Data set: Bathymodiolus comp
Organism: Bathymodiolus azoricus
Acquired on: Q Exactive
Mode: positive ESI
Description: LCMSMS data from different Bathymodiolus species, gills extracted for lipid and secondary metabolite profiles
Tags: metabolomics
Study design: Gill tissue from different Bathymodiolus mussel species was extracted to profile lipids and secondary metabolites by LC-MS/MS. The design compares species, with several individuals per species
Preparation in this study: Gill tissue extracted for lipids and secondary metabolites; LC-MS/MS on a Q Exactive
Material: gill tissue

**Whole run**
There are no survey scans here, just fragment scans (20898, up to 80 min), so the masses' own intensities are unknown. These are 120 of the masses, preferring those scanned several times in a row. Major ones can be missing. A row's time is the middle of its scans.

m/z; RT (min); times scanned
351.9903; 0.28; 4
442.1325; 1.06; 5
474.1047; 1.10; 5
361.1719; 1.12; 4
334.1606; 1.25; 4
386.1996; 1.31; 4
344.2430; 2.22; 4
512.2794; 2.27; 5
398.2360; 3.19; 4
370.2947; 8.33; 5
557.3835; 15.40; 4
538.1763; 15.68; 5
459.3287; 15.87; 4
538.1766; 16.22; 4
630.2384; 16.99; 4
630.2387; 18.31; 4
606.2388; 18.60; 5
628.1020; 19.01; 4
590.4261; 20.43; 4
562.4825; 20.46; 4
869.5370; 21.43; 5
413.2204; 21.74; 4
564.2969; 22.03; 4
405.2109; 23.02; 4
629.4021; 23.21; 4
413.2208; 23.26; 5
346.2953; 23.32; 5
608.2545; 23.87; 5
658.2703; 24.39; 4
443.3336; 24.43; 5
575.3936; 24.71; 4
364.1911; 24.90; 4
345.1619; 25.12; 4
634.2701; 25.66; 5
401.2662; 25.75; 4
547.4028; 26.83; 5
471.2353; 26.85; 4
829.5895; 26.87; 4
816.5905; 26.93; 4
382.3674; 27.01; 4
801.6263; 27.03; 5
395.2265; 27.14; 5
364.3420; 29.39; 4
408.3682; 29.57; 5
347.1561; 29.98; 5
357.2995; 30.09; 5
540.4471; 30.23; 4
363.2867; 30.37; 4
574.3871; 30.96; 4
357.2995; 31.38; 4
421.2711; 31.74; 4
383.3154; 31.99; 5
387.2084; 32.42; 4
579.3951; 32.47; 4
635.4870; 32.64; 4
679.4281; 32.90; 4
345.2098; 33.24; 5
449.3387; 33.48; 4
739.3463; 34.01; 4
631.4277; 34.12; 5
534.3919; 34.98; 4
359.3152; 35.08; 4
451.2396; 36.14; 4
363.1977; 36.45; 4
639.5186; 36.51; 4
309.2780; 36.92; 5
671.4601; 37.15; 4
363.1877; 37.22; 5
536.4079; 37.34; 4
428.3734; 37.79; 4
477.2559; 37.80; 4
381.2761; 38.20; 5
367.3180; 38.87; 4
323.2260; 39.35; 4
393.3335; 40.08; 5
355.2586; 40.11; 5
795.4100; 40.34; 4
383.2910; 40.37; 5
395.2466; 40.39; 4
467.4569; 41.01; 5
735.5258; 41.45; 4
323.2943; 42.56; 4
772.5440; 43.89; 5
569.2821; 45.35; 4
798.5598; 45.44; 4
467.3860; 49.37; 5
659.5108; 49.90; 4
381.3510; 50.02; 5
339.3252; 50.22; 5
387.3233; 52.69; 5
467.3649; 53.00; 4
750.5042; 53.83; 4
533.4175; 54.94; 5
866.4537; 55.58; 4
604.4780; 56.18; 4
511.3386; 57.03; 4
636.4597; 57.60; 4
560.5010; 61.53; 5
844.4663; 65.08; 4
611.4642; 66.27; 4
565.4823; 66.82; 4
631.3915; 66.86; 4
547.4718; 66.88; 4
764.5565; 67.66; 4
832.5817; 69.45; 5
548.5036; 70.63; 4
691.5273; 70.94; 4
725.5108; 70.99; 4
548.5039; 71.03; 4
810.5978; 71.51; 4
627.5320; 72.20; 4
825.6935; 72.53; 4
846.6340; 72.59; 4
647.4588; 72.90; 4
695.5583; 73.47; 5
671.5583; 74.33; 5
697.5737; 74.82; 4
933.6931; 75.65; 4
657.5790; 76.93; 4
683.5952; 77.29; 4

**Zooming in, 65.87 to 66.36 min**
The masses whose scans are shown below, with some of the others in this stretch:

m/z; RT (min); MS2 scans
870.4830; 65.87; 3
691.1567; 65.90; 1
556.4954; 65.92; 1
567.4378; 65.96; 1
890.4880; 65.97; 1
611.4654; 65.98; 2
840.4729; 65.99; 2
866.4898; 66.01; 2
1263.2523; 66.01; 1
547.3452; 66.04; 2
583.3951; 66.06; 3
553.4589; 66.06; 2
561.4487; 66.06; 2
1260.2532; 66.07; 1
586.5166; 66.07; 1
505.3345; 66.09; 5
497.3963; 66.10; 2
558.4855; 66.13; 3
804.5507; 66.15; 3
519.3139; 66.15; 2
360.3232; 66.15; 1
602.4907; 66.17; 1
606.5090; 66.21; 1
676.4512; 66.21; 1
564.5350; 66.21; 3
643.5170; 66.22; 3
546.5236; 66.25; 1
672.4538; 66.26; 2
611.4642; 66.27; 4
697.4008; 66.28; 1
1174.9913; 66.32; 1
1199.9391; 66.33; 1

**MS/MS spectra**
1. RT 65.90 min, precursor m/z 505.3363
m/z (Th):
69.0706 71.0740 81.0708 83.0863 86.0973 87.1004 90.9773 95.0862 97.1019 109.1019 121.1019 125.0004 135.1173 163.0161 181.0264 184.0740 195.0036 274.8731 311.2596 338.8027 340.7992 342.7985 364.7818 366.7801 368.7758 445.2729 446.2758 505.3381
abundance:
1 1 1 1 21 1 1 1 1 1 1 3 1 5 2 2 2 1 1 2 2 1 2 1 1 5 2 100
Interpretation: By mass alone: 95.0862 C7H11+, 86.0973 C5H12N+.

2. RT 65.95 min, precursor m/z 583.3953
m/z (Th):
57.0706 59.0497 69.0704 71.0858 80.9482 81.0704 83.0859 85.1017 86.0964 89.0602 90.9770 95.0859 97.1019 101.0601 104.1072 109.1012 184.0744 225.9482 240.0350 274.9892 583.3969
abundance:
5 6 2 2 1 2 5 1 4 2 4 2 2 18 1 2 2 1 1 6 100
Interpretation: By mass alone: 109.1012 C8H13+, 104.1072 C5H14NO+, 101.0601 C5H9O2+, 97.1019 C7H13+, 95.0859 C7H11+, 89.0602 C4H9O2+, 86.0964 C5H12N+, 85.1017 C6H13+, 83.0859 C6H11+, 81.0704 C6H9+, 71.0858 C5H11+, 69.0704 C5H9+, 59.0497 C3H7O+, 57.0706 C4H9+.

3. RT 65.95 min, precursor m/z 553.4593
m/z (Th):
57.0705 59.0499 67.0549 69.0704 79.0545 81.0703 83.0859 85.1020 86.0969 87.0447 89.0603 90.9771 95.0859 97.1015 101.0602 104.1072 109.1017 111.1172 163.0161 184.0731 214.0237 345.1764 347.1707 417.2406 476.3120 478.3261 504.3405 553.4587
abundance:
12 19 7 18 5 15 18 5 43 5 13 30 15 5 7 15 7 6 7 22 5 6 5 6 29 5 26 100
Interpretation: By mass alone: 111.1172 C8H15+, 109.1017 C8H13+, 104.1072 C5H14NO+, 101.0602 C5H9O2+, 97.1015 C7H13+, 95.0859 C7H11+, 89.0603 C4H9O2+, 87.0447 C4H7O2+, 86.0969 C5H12N+, 85.1020 C6H13+, 83.0859 C6H11+, 81.0703 C6H9+, 79.0545 C6H7+, 69.0704 C5H9+, 67.0549 C5H7+, 59.0499 C3H7O+, 57.0705 C4H9+. Possible markers: 104.1072 (choline), 89.0603 (polyethylene glycol unit).

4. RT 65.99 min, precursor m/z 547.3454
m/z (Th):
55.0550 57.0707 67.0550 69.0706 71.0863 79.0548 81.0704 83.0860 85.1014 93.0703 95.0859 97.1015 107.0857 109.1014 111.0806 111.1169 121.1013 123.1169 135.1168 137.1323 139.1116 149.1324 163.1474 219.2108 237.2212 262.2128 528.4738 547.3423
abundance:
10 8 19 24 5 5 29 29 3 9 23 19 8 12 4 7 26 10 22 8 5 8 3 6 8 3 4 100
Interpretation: Ranked ion formulas (unconfirmed): C32H51O5S+, score 0.34; C28H51O10+, score 0.10. By mass alone: 149.1324 C11H17+, 137.1323 C10H17+, 135.1168 C10H15+, 123.1169 C9H15+, 121.1013 C9H13+, 111.1169 C8H15+, 111.0806 C7H11O+, 109.1014 C8H13+, 107.0857 C8H11+, 97.1015 C7H13+, 95.0859 C7H11+, 93.0703 C7H9+, 85.1014 C6H13+, 83.0860 C6H11+, 81.0704 C6H9+, 79.0548 C6H7+, 71.0863 C5H11+, 69.0706 C5H9+, 67.0550 C5H7+, 57.0707 C4H9+, 55.0550 C4H7+.

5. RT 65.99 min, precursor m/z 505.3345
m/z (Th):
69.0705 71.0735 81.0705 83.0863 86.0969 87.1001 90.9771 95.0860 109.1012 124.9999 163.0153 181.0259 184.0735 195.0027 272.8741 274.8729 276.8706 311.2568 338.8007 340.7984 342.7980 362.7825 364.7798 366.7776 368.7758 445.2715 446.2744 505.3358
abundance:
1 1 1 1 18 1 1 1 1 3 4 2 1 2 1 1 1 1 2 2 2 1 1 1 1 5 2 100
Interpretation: By mass alone: 95.0860 C7H11+, 86.0969 C5H12N+.

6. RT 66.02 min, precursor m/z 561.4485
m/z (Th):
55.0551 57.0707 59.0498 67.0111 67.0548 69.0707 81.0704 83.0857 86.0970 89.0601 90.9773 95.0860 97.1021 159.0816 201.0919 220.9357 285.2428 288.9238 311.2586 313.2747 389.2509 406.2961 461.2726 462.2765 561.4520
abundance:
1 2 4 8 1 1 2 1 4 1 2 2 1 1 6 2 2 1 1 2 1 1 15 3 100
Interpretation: By mass alone: 97.1021 C7H13+, 95.0860 C7H11+, 89.0601 C4H9O2+, 86.0970 C5H12N+, 83.0857 C6H11+, 81.0704 C6H9+, 69.0707 C5H9+, 67.0548 C5H7+, 59.0498 C3H7O+, 57.0707 C4H9+. Possible markers: 86.0970 (leucine or isoleucine immonium).

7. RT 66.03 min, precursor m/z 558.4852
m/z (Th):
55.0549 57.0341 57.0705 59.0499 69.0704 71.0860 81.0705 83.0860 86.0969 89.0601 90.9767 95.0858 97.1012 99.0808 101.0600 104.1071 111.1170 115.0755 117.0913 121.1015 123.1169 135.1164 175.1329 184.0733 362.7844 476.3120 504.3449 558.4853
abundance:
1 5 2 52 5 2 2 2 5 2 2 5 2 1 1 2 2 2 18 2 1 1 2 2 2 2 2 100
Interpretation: Probably Cer 34:2;O2, C34H65NO3, as [M+Na]+. This ion alone may not settle the call. (p = 0.77).
Assigned peaks: 558.4853 = precursor; 117.0913 = C6H13O2+; 95.0858 = C7H11+; 86.0969 = C5H12N+; 69.0704 = C5H9+; 59.0499 = C3H7O+; 57.0341 = C3H5O+

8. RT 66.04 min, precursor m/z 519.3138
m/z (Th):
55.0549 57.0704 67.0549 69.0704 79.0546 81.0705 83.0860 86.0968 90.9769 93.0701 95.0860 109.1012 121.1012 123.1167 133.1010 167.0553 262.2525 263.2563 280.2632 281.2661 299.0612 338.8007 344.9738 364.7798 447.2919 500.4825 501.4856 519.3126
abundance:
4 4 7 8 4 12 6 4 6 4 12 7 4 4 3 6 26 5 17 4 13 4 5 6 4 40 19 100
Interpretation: By mass alone: 133.1010 C10H13+, 123.1167 C9H15+, 121.1012 C9H13+, 109.1012 C8H13+, 95.0860 C7H11+, 93.0701 C7H9+, 86.0968 C5H12N+, 83.0860 C6H11+, 81.0705 C6H9+, 79.0546 C6H7+, 69.0704 C5H9+, 67.0549 C5H7+, 57.0704 C4H9+, 55.0549 C4H7+.

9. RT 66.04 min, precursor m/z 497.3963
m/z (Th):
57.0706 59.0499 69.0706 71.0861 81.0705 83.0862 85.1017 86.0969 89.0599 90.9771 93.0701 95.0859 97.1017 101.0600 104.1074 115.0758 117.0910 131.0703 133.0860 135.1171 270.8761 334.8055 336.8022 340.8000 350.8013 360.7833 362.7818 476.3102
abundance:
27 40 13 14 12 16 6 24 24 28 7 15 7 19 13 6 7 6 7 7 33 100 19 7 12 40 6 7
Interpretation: By mass alone: 135.1171 C10H15+, 115.0758 C6H11O2+, 104.1074 C5H14NO+, 101.0600 C5H9O2+, 97.1017 C7H13+, 95.0859 C7H11+, 93.0701 C7H9+, 89.0599 C4H9O2+, 86.0969 C5H12N+, 85.1017 C6H13+, 83.0862 C6H11+, 81.0705 C6H9+, 71.0861 C5H11+, 69.0706 C5H9+, 59.0499 C3H7O+, 57.0706 C4H9+. Possible markers: 89.0599 (polyethylene glycol unit).

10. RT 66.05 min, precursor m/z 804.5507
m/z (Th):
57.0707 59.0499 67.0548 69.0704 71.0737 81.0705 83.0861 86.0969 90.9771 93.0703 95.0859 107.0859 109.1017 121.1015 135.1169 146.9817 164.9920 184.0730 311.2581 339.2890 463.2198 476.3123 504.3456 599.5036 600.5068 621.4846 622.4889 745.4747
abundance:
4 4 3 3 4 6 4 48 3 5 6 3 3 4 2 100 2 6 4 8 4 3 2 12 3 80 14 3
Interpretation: Ion C44H80NNaO8P+, likely [M+Na]+ of C44H80NO8P; structure open. (p = 0.88). Likely class: Glycerophospholipids.
Assigned peaks: 146.9817 = C2H5NaO4P+; 95.0859 = C7H11+; 93.0703 = C7H9+; 86.0969 = C5H12N+; 81.0705 = C6H9+

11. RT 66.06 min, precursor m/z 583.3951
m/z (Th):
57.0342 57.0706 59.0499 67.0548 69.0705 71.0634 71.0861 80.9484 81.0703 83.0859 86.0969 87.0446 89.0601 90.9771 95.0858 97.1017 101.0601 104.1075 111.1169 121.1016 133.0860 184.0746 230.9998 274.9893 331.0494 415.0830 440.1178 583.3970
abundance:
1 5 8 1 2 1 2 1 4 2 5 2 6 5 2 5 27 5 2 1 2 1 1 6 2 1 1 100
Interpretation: Ranked ion formulas (unconfirmed): C31H55N2O8+, score 0.47. By mass alone: 133.0860 C6H13O3+, 111.1169 C8H15+, 104.1075 C5H14NO+, 101.0601 C5H9O2+, 97.1017 C7H13+, 95.0858 C7H11+, 89.0601 C4H9O2+, 87.0446 C4H7O2+, 86.0969 C5H12N+, 83.0859 C6H11+, 81.0703 C6H9+, 71.0861 C5H11+, 69.0705 C5H9+, 59.0499 C3H7O+, 57.0706 C4H9+, 57.0342 C3H5O+. Possible markers: 104.1075 (choline), 89.0601 (polyethylene glycol unit).

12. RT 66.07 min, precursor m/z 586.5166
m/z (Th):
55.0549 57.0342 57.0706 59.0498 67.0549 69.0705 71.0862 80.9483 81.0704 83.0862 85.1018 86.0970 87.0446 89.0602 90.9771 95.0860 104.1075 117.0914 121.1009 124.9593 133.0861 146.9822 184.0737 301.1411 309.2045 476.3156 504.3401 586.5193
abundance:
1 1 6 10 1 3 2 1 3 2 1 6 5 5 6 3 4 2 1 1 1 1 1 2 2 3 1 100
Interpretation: [M+Na]+ of Cer 36:2;O2, C36H69NO3. This ion alone may not settle the call. (p = 0.92).
Assigned peaks: 586.5193 = precursor; 121.1009 = C9H13+; 117.0914 = C6H13O2+; 104.1075 = C5H14NO+; 95.0860 = C7H11+; 87.0446 = C4H7O2+; 86.0970 = C5H12N+; 85.1018 = C6H13+; 83.0862 = C6H11+; 81.0704 = C6H9+; 71.0862 = C5H11+; 69.0705 = C5H9+; 67.0549 = C5H7+; 59.0498 = C3H7O+; 57.0706 = C4H9+; 57.0342 = C3H5O+; 55.0549 = C4H7+

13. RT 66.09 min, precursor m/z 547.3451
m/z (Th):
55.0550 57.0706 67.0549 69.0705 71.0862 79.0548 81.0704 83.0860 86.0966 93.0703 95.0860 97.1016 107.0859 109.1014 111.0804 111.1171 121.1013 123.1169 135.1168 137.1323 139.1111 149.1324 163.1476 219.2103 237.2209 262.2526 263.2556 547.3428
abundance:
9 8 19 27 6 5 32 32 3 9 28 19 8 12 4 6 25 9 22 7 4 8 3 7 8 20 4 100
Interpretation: By mass alone: 149.1324 C11H17+, 137.1323 C10H17+, 135.1168 C10H15+, 123.1169 C9H15+, 121.1013 C9H13+, 111.1171 C8H15+, 109.1014 C8H13+, 107.0859 C8H11+, 97.1016 C7H13+, 95.0860 C7H11+, 93.0703 C7H9+, 86.0966 C5H12N+, 83.0860 C6H11+, 81.0704 C6H9+, 79.0548 C6H7+, 71.0862 C5H11+, 69.0705 C5H9+, 67.0549 C5H7+, 57.0706 C4H9+, 55.0550 C4H7+.

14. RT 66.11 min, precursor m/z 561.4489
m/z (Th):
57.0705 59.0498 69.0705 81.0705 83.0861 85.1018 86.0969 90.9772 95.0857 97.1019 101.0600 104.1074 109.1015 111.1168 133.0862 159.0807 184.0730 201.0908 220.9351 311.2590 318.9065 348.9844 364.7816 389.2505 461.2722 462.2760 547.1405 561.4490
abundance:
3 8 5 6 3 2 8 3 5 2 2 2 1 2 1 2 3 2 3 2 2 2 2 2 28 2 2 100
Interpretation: By mass alone: 111.1168 C8H15+, 109.1015 C8H13+, 104.1074 C5H14NO+, 101.0600 C5H9O2+, 97.1019 C7H13+, 95.0857 C7H11+, 86.0969 C5H12N+, 85.1018 C6H13+, 83.0861 C6H11+, 81.0705 C6H9+, 69.0705 C5H9+, 59.0498 C3H7O+, 57.0705 C4H9+.

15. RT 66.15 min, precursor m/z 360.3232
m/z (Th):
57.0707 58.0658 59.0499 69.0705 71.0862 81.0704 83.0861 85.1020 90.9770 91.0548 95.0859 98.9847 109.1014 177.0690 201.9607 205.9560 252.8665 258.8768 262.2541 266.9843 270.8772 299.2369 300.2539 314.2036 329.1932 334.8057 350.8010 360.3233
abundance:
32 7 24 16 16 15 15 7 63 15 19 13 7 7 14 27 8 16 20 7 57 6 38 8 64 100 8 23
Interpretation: Ion formula C22H43NNaO+; adduct and structure open. This ion alone may not settle the call.

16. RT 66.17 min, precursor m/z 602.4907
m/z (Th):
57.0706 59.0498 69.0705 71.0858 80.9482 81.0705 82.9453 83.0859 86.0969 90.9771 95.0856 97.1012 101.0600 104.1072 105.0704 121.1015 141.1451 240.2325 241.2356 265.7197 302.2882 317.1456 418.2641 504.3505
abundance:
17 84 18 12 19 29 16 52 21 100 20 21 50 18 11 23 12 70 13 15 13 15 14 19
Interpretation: Ion formula C36H69KNO3+; adduct and structure open. This ion alone may not settle the call. (p = 0.94).
Assigned peaks: 240.2325 = C15H30NO+; 121.1015 = C9H13+; 105.0704 = C8H9+; 104.1072 = C5H14NO+; 101.0600 = C5H9O2+; 97.1012 = C7H13+; 95.0856 = C7H11+; 86.0969 = C5H12N+; 83.0859 = C6H11+; 81.0705 = C6H9+; 71.0858 = C5H11+; 69.0705 = C5H9+; 59.0498 = C3H7O+; 57.0706 = C4H9+

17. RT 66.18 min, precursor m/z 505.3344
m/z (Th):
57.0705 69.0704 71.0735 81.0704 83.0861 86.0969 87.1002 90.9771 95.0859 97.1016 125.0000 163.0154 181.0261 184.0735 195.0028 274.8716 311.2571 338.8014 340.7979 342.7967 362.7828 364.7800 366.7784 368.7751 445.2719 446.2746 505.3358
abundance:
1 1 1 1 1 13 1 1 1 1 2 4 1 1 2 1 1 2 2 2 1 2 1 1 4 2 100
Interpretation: By mass alone: 86.0969 C5H12N+, 83.0861 C6H11+, 81.0704 C6H9+.

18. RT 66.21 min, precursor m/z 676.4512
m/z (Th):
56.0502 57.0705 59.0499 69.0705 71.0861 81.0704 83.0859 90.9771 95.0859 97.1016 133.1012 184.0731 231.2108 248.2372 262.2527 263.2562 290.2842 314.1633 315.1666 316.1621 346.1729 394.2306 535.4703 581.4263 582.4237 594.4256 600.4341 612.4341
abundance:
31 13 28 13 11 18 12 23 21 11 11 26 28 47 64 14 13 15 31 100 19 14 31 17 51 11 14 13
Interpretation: By mass alone: 133.1012 C10H13+, 97.1016 C7H13+, 95.0859 C7H11+, 83.0859 C6H11+, 81.0704 C6H9+, 71.0861 C5H11+, 69.0705 C5H9+, 59.0499 C3H7O+, 57.0705 C4H9+, 56.0502 C3H6N+.

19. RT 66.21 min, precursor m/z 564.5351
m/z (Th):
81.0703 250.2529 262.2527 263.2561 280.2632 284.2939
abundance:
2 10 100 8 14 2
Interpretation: Tentatively the lipid Cer 36:2;O2 (C36H69NO3, [M+H]+). (p = 0.52).
Assigned peaks: 280.2632 = C18H34NO+; 262.2527 = C18H32N+; 250.2529 = C17H32N+

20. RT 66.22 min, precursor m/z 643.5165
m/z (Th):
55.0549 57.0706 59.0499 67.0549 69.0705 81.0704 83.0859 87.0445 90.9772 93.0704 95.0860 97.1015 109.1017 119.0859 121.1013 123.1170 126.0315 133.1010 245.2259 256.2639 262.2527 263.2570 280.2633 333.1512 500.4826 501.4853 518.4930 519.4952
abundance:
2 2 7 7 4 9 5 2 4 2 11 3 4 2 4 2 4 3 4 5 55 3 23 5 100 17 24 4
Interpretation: [M+H]+ of C36H71N2O5P; a weak lead is CCCCCCCCCC=CCCC=CC(O)C(COP(=O)(O)CCN)NC(=O)CCCCCCCCCCCCCCC or something close to it. (p = 0.52). Likely class: Sphingolipids.
Structure candidates for C36H71N2O5P [M+H]+, most likely first: CCCCCCCCCC=CCCC=CC(O)C(COP(=O)(O)CCN)NC(=O)CCCCCCCCCCCCCCC (0.28); not listed (0.72)
Assigned peaks: 518.4930 = C34H64NO2+; 500.4826 = C34H62NO+; 280.2633 = C18H34NO+; 262.2527 = C18H32N+; 256.2639 = C16H34NO+; 95.0860 = C7H11+; 83.0859 = C6H11+; 81.0704 = C6H9+; 69.0705 = C5H9+; 67.0549 = C5H7+; 59.0499 = C3H7O+

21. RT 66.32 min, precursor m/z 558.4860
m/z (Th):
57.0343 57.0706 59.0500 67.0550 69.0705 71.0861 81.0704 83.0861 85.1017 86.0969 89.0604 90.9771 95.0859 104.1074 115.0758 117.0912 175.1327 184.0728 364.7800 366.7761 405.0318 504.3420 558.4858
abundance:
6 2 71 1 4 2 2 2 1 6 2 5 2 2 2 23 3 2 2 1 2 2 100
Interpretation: Probably Cer 34:2;O2, C34H65NO3, as [M+Na]+. This ion alone may not settle the call. (p = 0.75).
Assigned peaks: 558.4858 = precursor; 117.0912 = C6H13O2+; 86.0969 = C5H12N+; 69.0705 = C5H9+; 59.0500 = C3H7O+; 57.0343 = C3H5O+

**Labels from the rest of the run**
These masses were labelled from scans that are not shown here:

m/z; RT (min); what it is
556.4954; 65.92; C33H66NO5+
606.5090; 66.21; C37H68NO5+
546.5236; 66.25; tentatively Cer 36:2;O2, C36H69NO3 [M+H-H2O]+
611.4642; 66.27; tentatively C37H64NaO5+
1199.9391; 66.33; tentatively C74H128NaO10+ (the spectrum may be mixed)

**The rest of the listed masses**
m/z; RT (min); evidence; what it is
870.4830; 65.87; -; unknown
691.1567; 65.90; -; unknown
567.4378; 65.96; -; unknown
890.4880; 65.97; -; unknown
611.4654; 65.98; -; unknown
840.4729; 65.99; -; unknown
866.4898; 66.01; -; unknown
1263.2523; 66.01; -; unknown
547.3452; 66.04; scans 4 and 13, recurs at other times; unknown (perhaps background, or a peak's tail)
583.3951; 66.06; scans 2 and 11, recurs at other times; unknown (perhaps background, or a peak's tail)
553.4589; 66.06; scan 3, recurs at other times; unknown (perhaps background, or a peak's tail)
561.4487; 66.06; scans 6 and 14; unknown
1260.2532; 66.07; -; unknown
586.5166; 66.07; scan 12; likely Cer 36:2;O2, C36H69NO3 [M+Na]+
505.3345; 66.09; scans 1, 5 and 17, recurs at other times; unknown (perhaps background, or a peak's tail)
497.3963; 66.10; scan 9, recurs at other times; unknown (perhaps background, or a peak's tail)
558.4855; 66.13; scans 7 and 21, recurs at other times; likely Cer 34:2;O2, C34H65NO3 [M+Na]+ (perhaps background, or a peak's tail)
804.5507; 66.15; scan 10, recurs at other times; probably C44H80NO8P [M+Na]+ (perhaps background, or a peak's tail)
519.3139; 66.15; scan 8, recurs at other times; unknown (perhaps background, or a peak's tail)
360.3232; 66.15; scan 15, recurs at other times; probably C22H43NNaO+ (perhaps background, or a peak's tail)
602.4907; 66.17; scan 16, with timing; probably [M+K]+ of the molecule that gives 564.5350 (tentatively Cer 36:2;O2)
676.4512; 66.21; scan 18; unknown
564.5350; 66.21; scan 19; tentatively Cer 36:2;O2, C36H69NO3 [M+H]+
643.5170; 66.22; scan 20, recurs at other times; tentatively CCCCCCCCCC=CCCC=CC(O)C(COP(=O)(O)CCN)NC(=O)CCCCCCCCCCCCCCC or an isomer, C36H71N2O5P [M+H]+ (perhaps background, or a peak's tail)
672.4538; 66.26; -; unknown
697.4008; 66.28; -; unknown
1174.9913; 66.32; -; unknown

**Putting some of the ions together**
- At 66.21 min, 2 masses probably come from one molecule, tentatively Cer 36:2;O2 (C36H69NO3): 564.5350 [M+H]+ and 602.4907 [M+K]+.